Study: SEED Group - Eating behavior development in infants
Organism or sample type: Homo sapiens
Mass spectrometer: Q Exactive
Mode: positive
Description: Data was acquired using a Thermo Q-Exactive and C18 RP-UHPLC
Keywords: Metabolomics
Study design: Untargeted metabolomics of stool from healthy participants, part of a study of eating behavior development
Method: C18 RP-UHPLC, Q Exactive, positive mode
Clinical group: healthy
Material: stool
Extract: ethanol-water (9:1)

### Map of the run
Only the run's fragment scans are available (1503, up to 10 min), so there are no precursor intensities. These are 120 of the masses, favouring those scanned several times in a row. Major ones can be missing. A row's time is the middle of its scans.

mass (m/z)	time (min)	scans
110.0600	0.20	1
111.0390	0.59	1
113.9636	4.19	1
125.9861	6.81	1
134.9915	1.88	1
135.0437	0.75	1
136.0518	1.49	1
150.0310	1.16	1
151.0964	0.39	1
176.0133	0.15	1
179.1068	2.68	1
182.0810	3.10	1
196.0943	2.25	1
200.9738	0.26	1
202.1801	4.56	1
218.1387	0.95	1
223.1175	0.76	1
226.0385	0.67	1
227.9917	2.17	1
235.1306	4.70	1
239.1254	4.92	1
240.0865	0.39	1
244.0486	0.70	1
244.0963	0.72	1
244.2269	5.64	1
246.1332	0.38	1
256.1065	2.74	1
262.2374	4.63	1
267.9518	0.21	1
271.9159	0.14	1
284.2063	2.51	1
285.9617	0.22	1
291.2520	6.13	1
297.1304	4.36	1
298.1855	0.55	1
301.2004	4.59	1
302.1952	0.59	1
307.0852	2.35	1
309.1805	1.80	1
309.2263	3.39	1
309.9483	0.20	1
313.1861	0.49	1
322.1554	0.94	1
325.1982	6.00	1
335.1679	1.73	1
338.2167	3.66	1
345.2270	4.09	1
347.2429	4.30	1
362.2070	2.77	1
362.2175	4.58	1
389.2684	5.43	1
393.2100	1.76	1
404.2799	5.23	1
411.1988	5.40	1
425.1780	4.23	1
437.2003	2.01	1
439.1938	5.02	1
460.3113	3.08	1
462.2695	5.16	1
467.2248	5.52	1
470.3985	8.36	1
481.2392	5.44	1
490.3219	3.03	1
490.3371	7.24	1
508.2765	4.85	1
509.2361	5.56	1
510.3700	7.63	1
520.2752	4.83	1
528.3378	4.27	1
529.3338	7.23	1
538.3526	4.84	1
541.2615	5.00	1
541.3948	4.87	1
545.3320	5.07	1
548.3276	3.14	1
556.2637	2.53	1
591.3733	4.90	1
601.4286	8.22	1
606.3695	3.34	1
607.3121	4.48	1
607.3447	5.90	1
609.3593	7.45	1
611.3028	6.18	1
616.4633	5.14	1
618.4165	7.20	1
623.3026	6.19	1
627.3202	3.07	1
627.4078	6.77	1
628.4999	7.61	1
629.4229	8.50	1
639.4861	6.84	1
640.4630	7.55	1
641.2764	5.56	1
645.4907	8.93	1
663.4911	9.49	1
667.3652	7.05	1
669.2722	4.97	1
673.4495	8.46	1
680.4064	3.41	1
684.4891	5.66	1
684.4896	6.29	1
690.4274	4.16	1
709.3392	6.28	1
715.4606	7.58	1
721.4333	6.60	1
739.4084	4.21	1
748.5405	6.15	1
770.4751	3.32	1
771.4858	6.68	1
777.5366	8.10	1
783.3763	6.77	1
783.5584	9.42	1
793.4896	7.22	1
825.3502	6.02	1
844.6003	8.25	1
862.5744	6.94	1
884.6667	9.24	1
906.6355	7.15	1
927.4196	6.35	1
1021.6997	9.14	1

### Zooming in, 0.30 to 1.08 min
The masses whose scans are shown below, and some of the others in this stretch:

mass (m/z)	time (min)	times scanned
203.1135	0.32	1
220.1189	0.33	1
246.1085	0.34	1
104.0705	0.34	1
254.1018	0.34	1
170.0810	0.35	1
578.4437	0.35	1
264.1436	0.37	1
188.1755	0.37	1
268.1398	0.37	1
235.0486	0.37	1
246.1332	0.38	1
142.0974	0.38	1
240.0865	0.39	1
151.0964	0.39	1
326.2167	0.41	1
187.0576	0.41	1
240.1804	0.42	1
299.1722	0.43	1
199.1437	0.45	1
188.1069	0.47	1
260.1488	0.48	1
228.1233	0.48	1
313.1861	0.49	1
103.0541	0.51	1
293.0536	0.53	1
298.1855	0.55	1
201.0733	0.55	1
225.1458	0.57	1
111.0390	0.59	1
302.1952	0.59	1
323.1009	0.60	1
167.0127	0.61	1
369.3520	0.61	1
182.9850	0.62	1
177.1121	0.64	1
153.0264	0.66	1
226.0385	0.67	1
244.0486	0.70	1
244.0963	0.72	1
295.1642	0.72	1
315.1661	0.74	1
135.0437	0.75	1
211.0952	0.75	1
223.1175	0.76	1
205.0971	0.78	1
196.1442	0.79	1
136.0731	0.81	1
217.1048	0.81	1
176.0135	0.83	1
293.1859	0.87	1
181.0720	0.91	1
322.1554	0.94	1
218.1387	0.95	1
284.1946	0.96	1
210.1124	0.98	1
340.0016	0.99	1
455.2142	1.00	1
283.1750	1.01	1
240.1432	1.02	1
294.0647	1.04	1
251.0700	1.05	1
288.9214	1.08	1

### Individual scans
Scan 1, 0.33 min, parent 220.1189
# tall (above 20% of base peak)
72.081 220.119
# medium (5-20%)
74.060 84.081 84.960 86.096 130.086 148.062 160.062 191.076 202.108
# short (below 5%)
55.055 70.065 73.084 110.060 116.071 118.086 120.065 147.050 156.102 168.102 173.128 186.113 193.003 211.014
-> [M+H]+ of C10H13N5O; a weak lead is Zeatin, CC(=CCNc1nc[nH]c2ncnc1-2)CO or something close to it. Confidence 0.67.
Assigned peaks: m/z 220.119 C10H14N5O+ (precursor); m/z 202.108 C10H12N5+ (loss of H2O); m/z 160.062 C7H6N5+ (loss of C3H8O); m/z 148.062 C6H6N5+ (loss of C4H8O); m/z 110.060 C6H8NO+ (loss of C4H6N4); m/z 84.081 C5H10N+ (loss of C5H4N4O); m/z 74.060 C3H8NO+ (loss of C7H6N4); m/z 72.081 C4H10N+ (loss of C6H4N4O); m/z 70.065 C4H8N+ (loss of C6H6N4O); m/z 55.055 C4H7+ (loss of C6H7N5O)
Possible structures for C10H13N5O [M+H]+ (probability): Zeatin, CC(=CCNc1nc[nH]c2ncnc1-2)CO (0.25); other (0.75)

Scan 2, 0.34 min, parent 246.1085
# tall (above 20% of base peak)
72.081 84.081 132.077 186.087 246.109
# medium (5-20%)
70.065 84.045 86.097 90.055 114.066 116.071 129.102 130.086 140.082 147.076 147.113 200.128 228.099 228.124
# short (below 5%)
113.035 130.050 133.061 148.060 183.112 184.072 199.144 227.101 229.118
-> The ion is C9H16N3O5+. Confidence 0.96.
Assigned peaks: m/z 246.109 C9H16N3O5+ (precursor); m/z 228.099 C9H14N3O4+ (loss of H2O); m/z 186.087 C7H12N3O3+ (loss of C2H4O2); m/z 148.060 C5H10NO4+ (loss of C4H6N2O); m/z 147.113 C6H15N2O2+ (loss of C3HNO3); m/z 147.076 C5H11N2O3+ (loss of C4H5NO2); m/z 140.082 C6H10N3O+ (loss of C3H6O4); m/z 133.061 C4H9N2O3+ (loss of C5H7NO2); m/z 132.077 C4H10N3O2+ (loss of C5H6O3); m/z 130.086 C6H12NO2+ (loss of C3H4N2O3); m/z 130.050 C5H8NO3+ (loss of C4H8N2O2); m/z 129.102 C6H13N2O+ (loss of C3H3NO4); m/z 116.071 C5H10NO2+ (loss of C4H6N2O3); m/z 114.066 C4H8N3O+ (loss of C5H8O4); m/z 113.035 C4H5N2O2+ (loss of C5H11NO3); m/z 90.055 C3H8NO2+ (loss of C6H8N2O3); m/z 86.097 C5H12N+ (loss of C4H4N2O5); m/z 84.081 C5H10N+ (loss of C4H6N2O5); m/z 84.045 C4H6NO+ (loss of C5H10N2O4); m/z 72.081 C4H10N+ (loss of C5H6N2O5); m/z 70.065 C4H8N+ (loss of C5H8N2O5)

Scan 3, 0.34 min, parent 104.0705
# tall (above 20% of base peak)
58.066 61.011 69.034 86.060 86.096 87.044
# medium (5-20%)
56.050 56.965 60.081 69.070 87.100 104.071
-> [M+H]+ of C4H9NO2, probably gamma-Aminobutyric acid, NCCCC(=O)O. Confidence 0.74. Class: Carboxylic acids and derivatives.
Assigned peaks: m/z 104.071 C4H10NO2+ (precursor); m/z 87.044 C4H7O2+ (loss of NH3); m/z 86.060 C4H8NO+ (loss of H2O); m/z 69.034 C4H5O+ (loss of H2O + NH3); m/z 60.081 C3H10N+ (loss of CO2); m/z 58.066 C3H8N+ (loss of CH2O2); m/z 56.050 C3H6N+ (loss of CH4O2)
Possible structures for C4H9NO2 [M+H]+ (probability): gamma-Aminobutyric acid, NCCCC(=O)O (0.74); other (0.26)

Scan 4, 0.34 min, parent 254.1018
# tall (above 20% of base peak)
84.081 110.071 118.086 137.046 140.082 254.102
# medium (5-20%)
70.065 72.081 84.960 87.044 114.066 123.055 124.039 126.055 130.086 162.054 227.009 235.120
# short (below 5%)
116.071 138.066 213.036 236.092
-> Tentative composition C12H16NO5+. This scan alone may not settle the call.

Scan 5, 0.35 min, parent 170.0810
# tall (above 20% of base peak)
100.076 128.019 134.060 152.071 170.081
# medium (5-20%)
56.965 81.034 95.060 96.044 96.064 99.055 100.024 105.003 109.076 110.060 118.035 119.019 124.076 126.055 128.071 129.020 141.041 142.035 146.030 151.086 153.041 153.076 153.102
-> The ion is C8H12NO3+. Confidence 1.00.
Assigned peaks: m/z 170.081 C8H12NO3+ (precursor); m/z 152.071 C8H10NO2+ (loss of H2O); m/z 134.060 C8H8NO+ (loss of 2 H2O); m/z 128.071 C6H10NO2+ (loss of C2H2O); m/z 126.055 C6H8NO2+ (loss of C2H4O); m/z 124.076 C7H10NO+ (loss of CH2O2); m/z 110.060 C6H8NO+ (loss of C2H4O2); m/z 100.076 C5H10NO+ (loss of C3H2O2); m/z 96.044 C5H6NO+ (loss of C3H6O2); m/z 81.034 C5H5O+ (loss of C3H7NO2)
Possible structures for C8H11NO3 [M+H]+ (probability): pyridoxine, Cc1ncc(CO)c(CO)c1O (0.26); Melanoxadin, CC(O)C(O)C=Cc1cocn1 (0.05); 2,5-bis(hydroxymethyl)-4-methylpyridin-3-ol, Cc1c(CO)cnc(CO)c1O (0.03); other (0.66)

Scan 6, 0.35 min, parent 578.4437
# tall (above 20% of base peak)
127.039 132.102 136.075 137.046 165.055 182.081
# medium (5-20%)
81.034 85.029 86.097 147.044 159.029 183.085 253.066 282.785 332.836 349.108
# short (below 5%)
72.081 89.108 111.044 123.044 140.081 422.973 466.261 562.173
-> Fragments with one fitting formula: 137.046 C5H5N4O+, 132.102 C6H14NO2+, 127.039 C6H7O3+, 86.097 C5H12N+, 85.029 C4H5O2+, 81.034 C5H5O+.

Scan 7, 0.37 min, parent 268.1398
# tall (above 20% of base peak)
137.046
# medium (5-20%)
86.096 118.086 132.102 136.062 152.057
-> C11H18N5O3+; most likely C11H17N5O3 as [M+H]+. No structure assigned. Confidence 0.90. Class: Carboxylic acids and derivatives.
Assigned peaks: m/z 152.057 C5H6N5O+ (loss of C6H12O2); m/z 137.046 C5H5N4O+ (loss of C6H13NO2); m/z 136.062 C5H6N5+ (loss of C6H12O3); m/z 132.102 C6H14NO2+ (loss of C5H4N4O); m/z 118.086 C5H12NO2+ (loss of C6H6N4O); m/z 86.096 C5H12N+ (loss of C6H6N4O3)

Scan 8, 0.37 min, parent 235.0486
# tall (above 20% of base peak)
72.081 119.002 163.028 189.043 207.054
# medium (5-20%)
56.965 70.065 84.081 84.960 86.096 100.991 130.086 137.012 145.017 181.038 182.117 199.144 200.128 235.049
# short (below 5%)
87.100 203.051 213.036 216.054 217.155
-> Reads as metal adduct ion. Confidence 0.90.

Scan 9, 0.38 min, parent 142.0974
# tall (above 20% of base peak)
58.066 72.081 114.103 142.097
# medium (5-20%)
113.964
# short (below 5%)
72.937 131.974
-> The ion is C6H12N3O+. Confidence 0.95.
Assigned peaks: m/z 142.097 C6H12N3O+ (precursor); m/z 114.103 C5H12N3+ (loss of CO); m/z 72.081 C4H10N+ (loss of C2H2N2O); m/z 58.066 C3H8N+ (loss of C3H4N2O)
Possible structures for C6H11N3O [M+H]+ (probability): 2-imino-1,5,5-trimethylimidazolidin-4-one, CN1C(=N)NC(=O)C1(C)C (0.31); other (0.69)

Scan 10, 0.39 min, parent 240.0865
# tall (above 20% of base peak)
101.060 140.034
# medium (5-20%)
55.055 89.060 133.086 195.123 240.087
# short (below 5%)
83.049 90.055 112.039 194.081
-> C11H14NO5+; most likely C11H13NO5 as [M+H]+. No structure assigned. Confidence 0.98.
Assigned peaks: m/z 240.087 C11H14NO5+ (precursor); m/z 194.081 C10H12NO3+ (loss of CH2O2); m/z 140.034 C6H6NO3+ (loss of C5H8O2); m/z 112.039 C5H6NO2+ (loss of C6H8O3); m/z 101.060 C5H9O2+ (loss of C6H5NO3); m/z 90.055 C3H8NO2+ (loss of C8H6O3); m/z 89.060 C4H9O2+ (loss of C7H5NO3); m/z 83.049 C5H7O+ (loss of C6H7NO4); m/z 55.055 C4H7+ (loss of C7H7NO5)

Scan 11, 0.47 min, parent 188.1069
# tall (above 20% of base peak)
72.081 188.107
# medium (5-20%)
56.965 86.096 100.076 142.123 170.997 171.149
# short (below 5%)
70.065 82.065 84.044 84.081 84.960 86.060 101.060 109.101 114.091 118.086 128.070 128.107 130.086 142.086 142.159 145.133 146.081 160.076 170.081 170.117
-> Tentative composition C12H14NO+.

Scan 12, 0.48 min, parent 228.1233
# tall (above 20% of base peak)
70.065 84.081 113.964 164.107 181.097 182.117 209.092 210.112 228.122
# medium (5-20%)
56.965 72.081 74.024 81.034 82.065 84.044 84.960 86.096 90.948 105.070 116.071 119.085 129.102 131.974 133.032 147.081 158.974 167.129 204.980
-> C11H18NO4+; most likely C11H17NO4 as [M+H]+. No structure assigned. Confidence 0.90. Class: Carboxylic acids and derivatives.
Assigned peaks: m/z 228.122 C11H18NO4+ (precursor); m/z 210.112 C11H16NO3+ (loss of H2O); m/z 182.117 C10H16NO2+ (loss of CH2O2); m/z 164.107 C10H14NO+ (loss of CH2O2 + H2O); m/z 147.081 C10H11O+; m/z 119.085 C9H11+ (loss of C2H7NO4); m/z 116.071 C5H10NO2+ (loss of C6H8O2); m/z 105.070 C8H9+ (loss of C3H9NO4); m/z 86.096 C5H12N+ (loss of C6H6O4); m/z 84.081 C5H10N+ (loss of C6H8O4); m/z 84.044 C4H6NO+ (loss of C7H12O3); m/z 82.065 C5H8N+ (loss of C6H10O4); m/z 81.034 C5H5O+ (loss of C6H13NO3); m/z 74.024 C2H4NO2+ (loss of C9H14O2); m/z 72.081 C4H10N+ (loss of C7H8O4); m/z 70.065 C4H8N+ (loss of C7H10O4)

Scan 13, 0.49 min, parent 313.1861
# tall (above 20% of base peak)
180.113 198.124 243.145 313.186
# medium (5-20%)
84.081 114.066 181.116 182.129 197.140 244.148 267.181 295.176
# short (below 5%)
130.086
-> C14H25N4O4+; most likely C14H24N4O4 as [M+H]+. No structure assigned. Confidence 0.74. Class: Carboxylic acids and derivatives.
Assigned peaks: m/z 313.186 C14H25N4O4+ (precursor); m/z 295.176 C14H23N4O3+ (loss of H2O); m/z 267.181 C13H23N4O2+ (loss of CH2O2); m/z 243.145 C10H19N4O3+ (loss of C4H6O); m/z 198.124 C9H16N3O2+ (loss of C5H9NO2); m/z 197.140 C9H17N4O+ (loss of C5H8O3); m/z 182.129 C9H16N3O+ (loss of C5H9NO3); m/z 180.113 C9H14N3O+ (loss of C5H11NO3); m/z 130.086 C6H12NO2+ (loss of C8H13N3O2); m/z 114.066 C4H8N3O+ (loss of C10H17NO3); m/z 84.081 C5H10N+

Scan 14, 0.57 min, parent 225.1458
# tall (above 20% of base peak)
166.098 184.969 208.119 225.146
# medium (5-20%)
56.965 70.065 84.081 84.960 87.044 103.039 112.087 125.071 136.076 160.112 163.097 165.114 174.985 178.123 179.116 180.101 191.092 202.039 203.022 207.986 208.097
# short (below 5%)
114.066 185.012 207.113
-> Mass differences fit NH3 to 208.119. Fragments with one fitting formula: 165.114 C8H13N4+, 112.087 C5H10N3+, 103.039 C4H7O3+, 87.044 C4H7O2+.

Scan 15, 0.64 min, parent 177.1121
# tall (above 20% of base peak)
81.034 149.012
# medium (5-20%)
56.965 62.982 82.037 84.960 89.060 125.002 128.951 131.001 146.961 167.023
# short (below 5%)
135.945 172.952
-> C8H17O4+; most likely C8H16O4 as [M+H]+. No structure assigned. Confidence 0.92.
Assigned peaks: m/z 89.060 C4H9O2+ (loss of C4H8O2); m/z 81.034 C5H5O+

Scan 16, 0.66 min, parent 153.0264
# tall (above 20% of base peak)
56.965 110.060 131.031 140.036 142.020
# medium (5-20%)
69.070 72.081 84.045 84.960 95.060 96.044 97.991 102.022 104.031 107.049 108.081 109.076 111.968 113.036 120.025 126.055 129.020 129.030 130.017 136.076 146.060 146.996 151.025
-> Fragments with one fitting formula: 84.045 C4H6NO+.

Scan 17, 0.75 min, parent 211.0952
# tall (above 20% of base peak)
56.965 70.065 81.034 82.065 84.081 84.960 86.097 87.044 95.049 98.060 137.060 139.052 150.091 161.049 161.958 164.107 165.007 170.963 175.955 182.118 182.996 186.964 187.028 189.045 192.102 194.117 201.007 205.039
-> Fragments with one fitting formula: 95.049 C6H7O+, 87.044 C4H7O2+, 82.065 C5H8N+, 81.034 C5H5O+, 70.065 C4H8N+. Possible markers: 70.065 (proline immonium).

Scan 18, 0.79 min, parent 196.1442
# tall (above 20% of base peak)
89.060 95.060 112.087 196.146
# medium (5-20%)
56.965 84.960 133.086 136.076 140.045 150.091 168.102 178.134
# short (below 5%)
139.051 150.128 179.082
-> C10H18N3O+; most likely C10H17N3O as [M+H]+. No structure assigned. Confidence 0.92. Class: Fatty Acyls.
Assigned peaks: m/z 196.146 C10H18N3O+ (precursor); m/z 178.134 C10H16N3+ (loss of H2O); m/z 150.091 C9H12NO+ (loss of CH6N2); m/z 136.076 C8H10NO+ (loss of C2H8N2); m/z 112.087 C5H10N3+ (loss of C5H8O); m/z 95.060 C5H7N2+ (loss of C5H11NO)

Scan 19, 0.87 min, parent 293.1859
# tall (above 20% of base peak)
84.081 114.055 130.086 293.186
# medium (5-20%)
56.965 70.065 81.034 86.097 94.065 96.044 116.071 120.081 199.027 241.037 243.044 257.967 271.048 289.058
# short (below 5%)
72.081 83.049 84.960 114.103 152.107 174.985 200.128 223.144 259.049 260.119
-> The ion is C16H25N2O3+. Confidence 0.96.
Assigned peaks: m/z 293.186 C16H25N2O3+ (precursor); m/z 223.144 C12H19N2O2+ (loss of C4H6O); m/z 200.128 C10H18NO3+ (loss of C6H7N); m/z 152.107 C9H14NO+ (loss of C7H11NO2); m/z 130.086 C6H12NO2+ (loss of C10H13NO); m/z 120.081 C8H10N+ (loss of C8H15NO3); m/z 116.071 C5H10NO2+ (loss of C11H15NO); m/z 114.055 C5H8NO2+ (loss of C11H17NO); m/z 96.044 C5H6NO+ (loss of C11H19NO2); m/z 94.065 C6H8N+ (loss of C10H17NO3); m/z 86.097 C5H12N+; m/z 84.081 C5H10N+; m/z 83.049 C5H7O+; m/z 81.034 C5H5O+; m/z 72.081 C4H10N+; m/z 70.065 C4H8N+

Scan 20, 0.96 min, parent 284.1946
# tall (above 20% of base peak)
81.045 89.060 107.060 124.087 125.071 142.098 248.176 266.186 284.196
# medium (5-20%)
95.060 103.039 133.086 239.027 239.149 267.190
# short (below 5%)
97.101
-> C14H26N3O3+; most likely C14H25N3O3 as [M+H]+. No structure assigned. Confidence 0.95.
Assigned peaks: m/z 284.196 C14H26N3O3+ (precursor); m/z 266.186 C14H24N3O2+ (loss of H2O); m/z 248.176 C14H22N3O+ (loss of 2 H2O); m/z 142.098 C6H12N3O+ (loss of C8H14O2); m/z 125.071 C6H9N2O+ (loss of C8H17NO2); m/z 124.087 C6H10N3+ (loss of C8H16O3); m/z 107.060 C6H7N2+ (loss of C8H19NO3); m/z 103.039 C4H7O3+ (loss of C10H19N3); m/z 97.101 C7H13+ (loss of C7H13N3O3); m/z 95.060 C5H7N2+ (loss of C9H19NO3); m/z 81.045 C4H5N2+
Possible structures for C14H25N3O3 [M+H]+ (probability): CCCCCC(O)CC(=O)NC(CO)Cc1cnc[nH]1 (in silico) (0.07); CCC(O)CCCCC(=O)NC(CO)Cc1cnc[nH]1 (in silico) (0.03); O=C(CCCCCCCO)NC(CO)Cc1cnc[nH]1 (in silico) (0.03); other (0.87)

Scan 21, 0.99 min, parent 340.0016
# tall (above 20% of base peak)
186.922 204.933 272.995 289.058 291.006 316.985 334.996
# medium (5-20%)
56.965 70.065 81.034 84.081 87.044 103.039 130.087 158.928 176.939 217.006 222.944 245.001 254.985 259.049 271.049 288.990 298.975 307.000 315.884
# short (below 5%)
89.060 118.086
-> Fragments with one fitting formula: 130.087 C6H12NO2+, 103.039 C4H7O3+, 87.044 C4H7O2+, 84.081 C5H10N+, 81.034 C5H5O+, 70.065 C4H8N+. Possible markers: 84.081 (lysine or pipecolate immonium).

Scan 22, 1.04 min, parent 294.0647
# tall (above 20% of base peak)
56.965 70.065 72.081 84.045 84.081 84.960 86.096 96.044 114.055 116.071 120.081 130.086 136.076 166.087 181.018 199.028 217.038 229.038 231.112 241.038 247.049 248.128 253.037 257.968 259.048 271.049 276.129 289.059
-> Fragments with one fitting formula: 130.086 C6H12NO2+, 120.081 C8H10N+, 116.071 C5H10NO2+, 114.055 C5H8NO2+, 96.044 C5H6NO+, 86.096 C5H12N+, 84.081 C5H10N+, 84.045 C4H6NO+, 72.081 C4H10N+, 70.065 C4H8N+. Possible markers: 120.081 (phenylalanine immonium), 86.096 (leucine or isoleucine immonium), 84.081 (lysine or pipecolate immonium).

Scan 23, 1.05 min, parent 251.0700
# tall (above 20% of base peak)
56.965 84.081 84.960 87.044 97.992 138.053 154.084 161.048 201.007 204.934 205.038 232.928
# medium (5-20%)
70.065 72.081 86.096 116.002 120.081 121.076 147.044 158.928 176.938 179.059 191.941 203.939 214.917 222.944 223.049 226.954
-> Fragments with one fitting formula: 121.076 C7H9N2+, 120.081 C8H10N+, 87.044 C4H7O2+, 86.096 C5H12N+, 84.081 C5H10N+, 72.081 C4H10N+, 70.065 C4H8N+. Possible markers: 84.081 (lysine or pipecolate immonium), 70.065 (proline immonium).

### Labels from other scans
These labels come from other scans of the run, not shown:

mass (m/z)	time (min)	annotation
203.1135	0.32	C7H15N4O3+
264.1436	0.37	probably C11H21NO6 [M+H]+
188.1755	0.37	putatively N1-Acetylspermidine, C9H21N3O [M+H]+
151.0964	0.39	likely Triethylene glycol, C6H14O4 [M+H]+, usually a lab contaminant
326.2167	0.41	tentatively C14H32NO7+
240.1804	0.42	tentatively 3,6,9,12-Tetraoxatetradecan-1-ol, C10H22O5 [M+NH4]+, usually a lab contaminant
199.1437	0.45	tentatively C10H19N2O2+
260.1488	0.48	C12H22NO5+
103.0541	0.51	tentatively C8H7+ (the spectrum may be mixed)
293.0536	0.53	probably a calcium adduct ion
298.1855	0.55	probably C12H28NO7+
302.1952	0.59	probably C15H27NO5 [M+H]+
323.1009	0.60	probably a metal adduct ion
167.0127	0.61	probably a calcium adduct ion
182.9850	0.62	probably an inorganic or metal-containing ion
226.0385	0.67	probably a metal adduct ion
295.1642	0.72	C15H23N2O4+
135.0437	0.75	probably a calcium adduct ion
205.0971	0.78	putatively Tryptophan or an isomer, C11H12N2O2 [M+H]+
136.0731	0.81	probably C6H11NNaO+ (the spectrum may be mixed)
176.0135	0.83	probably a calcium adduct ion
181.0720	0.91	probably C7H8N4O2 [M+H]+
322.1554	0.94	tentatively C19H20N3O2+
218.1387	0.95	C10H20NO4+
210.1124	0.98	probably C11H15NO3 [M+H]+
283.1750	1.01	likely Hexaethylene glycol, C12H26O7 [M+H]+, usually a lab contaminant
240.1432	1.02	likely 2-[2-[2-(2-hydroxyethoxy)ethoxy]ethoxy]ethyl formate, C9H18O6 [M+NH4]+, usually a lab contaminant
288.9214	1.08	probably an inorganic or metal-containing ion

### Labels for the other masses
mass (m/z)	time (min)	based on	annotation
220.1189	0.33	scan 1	tentatively Zeatin or an isomer, C10H13N5O [M+H]+
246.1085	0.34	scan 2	C9H16N3O5+
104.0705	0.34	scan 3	likely gamma-Aminobutyric acid, C4H9NO2 [M+H]+
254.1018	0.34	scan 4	tentatively C12H16NO5+
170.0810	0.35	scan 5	C8H12NO3+
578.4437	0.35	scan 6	unknown
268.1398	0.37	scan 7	probably C11H17N5O3 [M+H]+
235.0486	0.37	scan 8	probably a metal adduct ion
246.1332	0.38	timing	probably [M+H-H2O]+ of the molecule that gives 264.1436 (C11H21NO6)
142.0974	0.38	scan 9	C6H12N3O+
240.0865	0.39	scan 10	probably C11H13NO5 [M+H]+
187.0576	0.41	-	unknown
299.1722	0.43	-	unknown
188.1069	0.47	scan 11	tentatively C12H14NO+
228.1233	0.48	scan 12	probably C11H17NO4 [M+H]+
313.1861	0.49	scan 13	probably C14H24N4O4 [M+H]+
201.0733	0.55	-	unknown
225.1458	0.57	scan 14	unknown
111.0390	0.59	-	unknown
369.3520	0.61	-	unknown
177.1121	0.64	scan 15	probably C8H16O4 [M+H]+
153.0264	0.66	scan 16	unknown
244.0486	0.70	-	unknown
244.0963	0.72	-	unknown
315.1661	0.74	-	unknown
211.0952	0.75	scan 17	unknown
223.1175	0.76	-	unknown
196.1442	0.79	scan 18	probably C10H17N3O [M+H]+
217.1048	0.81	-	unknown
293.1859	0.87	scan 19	C16H25N2O3+
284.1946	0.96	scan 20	probably C14H25N3O3 [M+H]+
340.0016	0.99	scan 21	unknown
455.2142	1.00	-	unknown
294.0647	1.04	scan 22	unknown
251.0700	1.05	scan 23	unknown

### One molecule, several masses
- At 0.37 min, 2 masses probably come from one molecule, C11H21NO6: 264.1436 [M+H]+ and 246.1332 [M+H-H2O]+.